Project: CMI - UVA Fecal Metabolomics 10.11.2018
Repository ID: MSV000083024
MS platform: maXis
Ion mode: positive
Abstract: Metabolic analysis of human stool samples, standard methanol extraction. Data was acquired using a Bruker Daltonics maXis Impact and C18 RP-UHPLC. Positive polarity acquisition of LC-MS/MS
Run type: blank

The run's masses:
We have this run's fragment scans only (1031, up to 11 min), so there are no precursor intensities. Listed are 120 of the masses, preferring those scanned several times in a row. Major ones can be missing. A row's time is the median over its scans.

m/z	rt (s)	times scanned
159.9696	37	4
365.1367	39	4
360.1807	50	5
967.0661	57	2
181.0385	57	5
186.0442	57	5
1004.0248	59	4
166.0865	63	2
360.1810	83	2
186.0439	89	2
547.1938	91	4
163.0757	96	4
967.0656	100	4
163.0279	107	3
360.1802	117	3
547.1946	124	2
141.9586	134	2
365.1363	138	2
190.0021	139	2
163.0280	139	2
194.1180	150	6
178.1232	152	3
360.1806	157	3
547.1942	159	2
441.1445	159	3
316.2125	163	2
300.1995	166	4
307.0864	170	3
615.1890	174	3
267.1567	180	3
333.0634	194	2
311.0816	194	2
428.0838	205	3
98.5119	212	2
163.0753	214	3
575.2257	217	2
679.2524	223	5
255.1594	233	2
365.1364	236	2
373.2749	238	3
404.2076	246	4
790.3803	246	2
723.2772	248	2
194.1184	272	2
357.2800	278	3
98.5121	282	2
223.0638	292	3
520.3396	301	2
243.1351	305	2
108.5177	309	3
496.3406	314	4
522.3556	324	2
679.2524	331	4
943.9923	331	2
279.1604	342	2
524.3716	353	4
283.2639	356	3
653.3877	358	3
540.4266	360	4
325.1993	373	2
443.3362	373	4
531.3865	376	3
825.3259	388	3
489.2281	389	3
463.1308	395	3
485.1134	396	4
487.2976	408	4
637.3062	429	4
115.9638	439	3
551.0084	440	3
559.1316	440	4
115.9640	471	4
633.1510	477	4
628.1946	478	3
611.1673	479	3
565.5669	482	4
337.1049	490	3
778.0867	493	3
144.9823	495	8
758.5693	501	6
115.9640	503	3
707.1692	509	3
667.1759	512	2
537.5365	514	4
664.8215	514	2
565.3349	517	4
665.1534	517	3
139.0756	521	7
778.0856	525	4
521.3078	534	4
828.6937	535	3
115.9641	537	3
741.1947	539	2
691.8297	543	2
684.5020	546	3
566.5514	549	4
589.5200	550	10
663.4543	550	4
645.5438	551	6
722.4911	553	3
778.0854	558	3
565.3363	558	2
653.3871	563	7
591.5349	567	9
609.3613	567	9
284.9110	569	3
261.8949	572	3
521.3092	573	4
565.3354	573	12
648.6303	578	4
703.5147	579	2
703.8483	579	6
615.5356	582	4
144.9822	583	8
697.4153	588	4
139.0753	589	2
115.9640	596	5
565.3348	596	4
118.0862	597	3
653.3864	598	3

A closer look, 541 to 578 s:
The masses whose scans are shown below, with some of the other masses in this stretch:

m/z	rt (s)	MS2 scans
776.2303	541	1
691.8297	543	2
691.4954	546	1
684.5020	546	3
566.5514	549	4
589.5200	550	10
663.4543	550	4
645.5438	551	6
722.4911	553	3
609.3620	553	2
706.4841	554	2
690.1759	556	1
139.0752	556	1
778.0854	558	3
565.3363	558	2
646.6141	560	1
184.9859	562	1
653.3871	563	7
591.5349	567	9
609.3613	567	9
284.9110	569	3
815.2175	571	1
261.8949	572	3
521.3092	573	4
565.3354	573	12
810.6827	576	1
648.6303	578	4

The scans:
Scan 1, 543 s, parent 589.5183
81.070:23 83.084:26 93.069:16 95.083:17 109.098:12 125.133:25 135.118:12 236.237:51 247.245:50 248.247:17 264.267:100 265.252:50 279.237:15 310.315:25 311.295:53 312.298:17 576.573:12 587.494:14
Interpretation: Best ion formula, uncertain: C38H69O4+. This scan alone may not settle the call. Much of the strong signal is not assigned to this ion.

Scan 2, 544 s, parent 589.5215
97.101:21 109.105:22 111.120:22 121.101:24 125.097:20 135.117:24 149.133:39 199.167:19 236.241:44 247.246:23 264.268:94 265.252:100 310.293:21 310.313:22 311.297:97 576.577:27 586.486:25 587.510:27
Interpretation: Best ion formula, uncertain: C38H69O4+.

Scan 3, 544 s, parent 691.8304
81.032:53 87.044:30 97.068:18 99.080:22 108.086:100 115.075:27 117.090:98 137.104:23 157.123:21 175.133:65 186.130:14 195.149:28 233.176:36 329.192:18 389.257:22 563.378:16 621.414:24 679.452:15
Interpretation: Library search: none. No formula scored well. Low-mass fragments fit 157.123 C9H17O2+, 87.044 C4H7O2+.

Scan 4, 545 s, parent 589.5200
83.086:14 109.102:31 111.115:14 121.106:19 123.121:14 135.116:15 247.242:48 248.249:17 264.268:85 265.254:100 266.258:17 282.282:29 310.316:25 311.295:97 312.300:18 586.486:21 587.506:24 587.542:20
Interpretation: Best ion formula, uncertain: C38H69O4+.

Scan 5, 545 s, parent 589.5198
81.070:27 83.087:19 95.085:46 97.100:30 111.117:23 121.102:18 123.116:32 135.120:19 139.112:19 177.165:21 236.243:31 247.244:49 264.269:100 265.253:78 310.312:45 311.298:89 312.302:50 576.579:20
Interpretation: Best ion formula, uncertain: C38H69O4+.

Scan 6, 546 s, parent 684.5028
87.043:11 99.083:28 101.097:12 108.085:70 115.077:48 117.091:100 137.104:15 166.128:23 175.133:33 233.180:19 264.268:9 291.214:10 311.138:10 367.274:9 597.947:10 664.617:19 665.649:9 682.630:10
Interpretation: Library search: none. No formula scored well. Low-mass fragments fit 101.097 C6H13O+.

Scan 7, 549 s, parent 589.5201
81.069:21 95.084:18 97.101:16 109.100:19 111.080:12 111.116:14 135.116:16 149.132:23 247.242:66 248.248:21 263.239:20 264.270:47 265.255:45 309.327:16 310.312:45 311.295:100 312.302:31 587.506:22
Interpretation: Best ion formula, uncertain: C38H69O4+. Confidence 0.75.
Peaks: 81.069 C6H9+; 97.101 C7H13+; 109.100 C8H13+; 111.080 C7H11O+; 111.116 C8H15+; 135.116 C10H15+; 149.132 C11H17+; 247.242 C18H31+; 263.239 C18H31O+; 311.295 C20H39O2+

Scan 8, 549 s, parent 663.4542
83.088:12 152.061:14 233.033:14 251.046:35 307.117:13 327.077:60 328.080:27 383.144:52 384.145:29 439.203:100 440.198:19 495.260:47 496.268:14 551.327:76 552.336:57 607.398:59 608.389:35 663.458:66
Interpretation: C42H64O4P+; most likely C42H63O4P as [M+H]+. No structure assigned. Confidence 0.80. Class: Organic phosphoric acids and derivatives.
Peaks: 251.046 C12H12O4P+; 327.077 C18H16O4P+; 383.144 C22H24O4P+; 439.203 C26H32O4P+; 551.327 C34H48O4P+; 552.336 C34H49O4P+•; 663.458 precursor
Structure candidates for C42H63O4P [M+H]+, most likely first: Tris(2,4-di-tert-butylphenyl)phosphate, CC(C)(C)c1ccc(OP(=O)(Oc2ccc(C(C)(C)C)cc2C(C)(C)C)Oc2ccc(C(C)(C)C)cc2C(C)(C)C)c(C(C)(C)C)c1 (0.41); tris(2,6-ditert-butylphenyl) phosphate, CC(C)(C)c1cccc(C(C)(C)C)c1OP(=O)(Oc1c(C(C)(C)C)cccc1C(C)(C)C)Oc1c(C(C)(C)C)cccc1C(C)(C)C (0.03); not listed (0.56)

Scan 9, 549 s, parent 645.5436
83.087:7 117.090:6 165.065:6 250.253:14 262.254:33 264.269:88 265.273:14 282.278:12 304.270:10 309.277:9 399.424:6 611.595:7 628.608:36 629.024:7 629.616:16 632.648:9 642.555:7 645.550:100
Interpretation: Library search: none. No formula scored well. Low-mass fragments fit 83.087 C6H11+.

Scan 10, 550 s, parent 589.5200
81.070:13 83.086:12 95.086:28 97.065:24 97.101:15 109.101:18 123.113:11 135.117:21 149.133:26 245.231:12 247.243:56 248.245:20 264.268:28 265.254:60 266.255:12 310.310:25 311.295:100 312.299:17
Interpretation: C36H70NaO4+; most likely C36H70O4 as [M+Na]+. No structure assigned. Confidence 0.72.
Peaks: 81.070 C6H9+; 83.086 C6H11+; 95.086 C7H11+; 97.065 C6H9O+; 97.101 C7H13+; 109.101 C8H13+; 135.117 C10H15+; 149.133 C11H17+; 247.243 C18H31+; 265.254 C18H33O+; 311.295 C20H39O2+

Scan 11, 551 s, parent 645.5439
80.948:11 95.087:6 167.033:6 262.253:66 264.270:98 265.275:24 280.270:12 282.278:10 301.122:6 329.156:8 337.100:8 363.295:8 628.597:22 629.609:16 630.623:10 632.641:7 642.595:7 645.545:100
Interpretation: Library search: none. Formula candidates: C36H73N2O7+ 0.09. Low-mass fragments fit 95.087 C7H11+.

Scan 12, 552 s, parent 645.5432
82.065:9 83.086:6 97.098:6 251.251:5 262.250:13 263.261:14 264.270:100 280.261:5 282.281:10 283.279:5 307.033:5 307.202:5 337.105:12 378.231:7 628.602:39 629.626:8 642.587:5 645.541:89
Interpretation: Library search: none. No formula scored well. Low-mass fragments fit 83.086 C6H11+, 82.065 C5H8N+.

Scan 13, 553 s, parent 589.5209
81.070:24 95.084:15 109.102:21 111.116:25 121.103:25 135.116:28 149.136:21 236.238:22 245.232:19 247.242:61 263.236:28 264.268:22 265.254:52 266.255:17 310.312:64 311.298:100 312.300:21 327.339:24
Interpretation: Best ion formula, uncertain: C38H69O4+.

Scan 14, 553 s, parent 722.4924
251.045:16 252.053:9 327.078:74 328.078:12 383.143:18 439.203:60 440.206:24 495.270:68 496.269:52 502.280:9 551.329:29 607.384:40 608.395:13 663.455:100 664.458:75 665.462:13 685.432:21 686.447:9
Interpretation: Best ion formula, uncertain: C44H69NO5P+. Confidence 0.58.
Peaks: 327.078 C18H16O4P+; 439.203 C26H32O4P+; 495.270 C30H40O4P+; 551.329 C34H48O4P+; 607.384 C37H54NO4P+•; 608.395 C38H57O4P+•; 663.455 C42H64O4P+; 664.458 C42H65O4P+•

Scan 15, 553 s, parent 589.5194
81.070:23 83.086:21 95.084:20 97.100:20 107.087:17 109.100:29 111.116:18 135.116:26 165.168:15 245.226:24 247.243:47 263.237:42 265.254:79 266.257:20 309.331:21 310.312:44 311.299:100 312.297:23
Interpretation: C36H70NaO4+; most likely C36H70O4 as [M+Na]+. No structure assigned. Confidence 0.72.
Peaks: 81.070 C6H9+; 83.086 C6H11+; 97.100 C7H13+; 111.116 C8H15+; 247.243 C18H31+; 263.237 C18H31O+; 265.254 C18H33O+

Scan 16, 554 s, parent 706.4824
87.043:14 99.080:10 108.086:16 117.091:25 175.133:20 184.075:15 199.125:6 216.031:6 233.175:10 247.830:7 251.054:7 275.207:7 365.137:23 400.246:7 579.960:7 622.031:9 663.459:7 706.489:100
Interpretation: Level 3: PC O-32:7 | C40H68NO7P | [M+H]+.
Peaks: 87.043 C4H7O2+; 99.080 C6H11O+; 117.091 C6H13O2+; 175.133 C9H19O3+; 184.075 C12H10NO+; 216.031 C11H6NO4+; 233.175 C12H25O4+; 400.246 C17H39NO7P+; 663.459 C38H66NO6P+•; 706.489 precursor

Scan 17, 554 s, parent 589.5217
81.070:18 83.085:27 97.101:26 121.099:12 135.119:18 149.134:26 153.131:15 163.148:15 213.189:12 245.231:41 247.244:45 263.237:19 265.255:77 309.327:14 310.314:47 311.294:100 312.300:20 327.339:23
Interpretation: C36H70NaO4+; most likely C36H70O4 as [M+Na]+. No structure assigned. Confidence 0.71.
Peaks: 81.070 C6H9+; 83.085 C6H11+; 97.101 C7H13+; 163.148 C12H19+; 247.244 C18H31+; 265.255 C18H33O+; 311.294 C20H39O2+

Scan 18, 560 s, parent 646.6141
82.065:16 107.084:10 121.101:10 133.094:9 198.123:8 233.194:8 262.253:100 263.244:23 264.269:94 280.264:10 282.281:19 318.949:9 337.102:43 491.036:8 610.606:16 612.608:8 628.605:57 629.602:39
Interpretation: Lipid: Cer 42:3;O2 (C42H79NO3, [M+H]+). Only the total of carbons and double bonds is known.
Peaks: 82.065 C5H8N+; 121.101 C9H13+; 262.253 C18H32N+; 264.269 C18H34N+; 280.264 C18H34NO+; 282.281 C18H36NO+; 628.605 C42H78NO2+

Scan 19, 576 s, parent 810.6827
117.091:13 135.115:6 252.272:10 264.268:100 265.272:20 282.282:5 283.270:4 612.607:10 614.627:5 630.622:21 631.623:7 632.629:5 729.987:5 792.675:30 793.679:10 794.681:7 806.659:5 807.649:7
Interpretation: [M+H]+ of HexCer 18:1;O2/24:1, C48H91NO8 (rule-based lipid annotation).
Peaks: 117.091 C6H13O2+; 264.268 C18H34N+; 282.282 C18H36NO+; 612.607 C42H78NO+; 614.627 C42H80NO+; 630.622 C42H80NO2+; 792.675 C48H90NO7+

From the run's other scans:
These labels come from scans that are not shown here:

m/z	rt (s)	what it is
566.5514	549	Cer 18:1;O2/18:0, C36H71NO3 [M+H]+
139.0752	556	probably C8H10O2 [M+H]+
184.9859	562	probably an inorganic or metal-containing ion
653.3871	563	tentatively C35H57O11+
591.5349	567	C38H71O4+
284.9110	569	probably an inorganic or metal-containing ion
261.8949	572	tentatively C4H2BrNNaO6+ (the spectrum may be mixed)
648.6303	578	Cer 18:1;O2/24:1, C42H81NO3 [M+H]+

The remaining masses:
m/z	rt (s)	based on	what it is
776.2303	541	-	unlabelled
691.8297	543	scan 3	unlabelled
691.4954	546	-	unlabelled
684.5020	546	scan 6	unlabelled
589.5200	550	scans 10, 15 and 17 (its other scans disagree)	probably C36H70O4 [M+Na]+
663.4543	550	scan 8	probably C42H63O4P [M+H]+
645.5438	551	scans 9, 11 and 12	unlabelled
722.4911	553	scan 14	tentatively C44H69NO5P+
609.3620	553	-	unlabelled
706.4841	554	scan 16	PC O-32:7, C40H68NO7P [M+H]+
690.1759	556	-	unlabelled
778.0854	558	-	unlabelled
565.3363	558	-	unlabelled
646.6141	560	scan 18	Cer 42:3;O2, C42H79NO3 [M+H]+
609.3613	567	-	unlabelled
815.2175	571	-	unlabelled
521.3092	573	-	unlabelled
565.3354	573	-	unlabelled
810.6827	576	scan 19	HexCer 18:1;O2/24:1, C48H91NO8 [M+H]+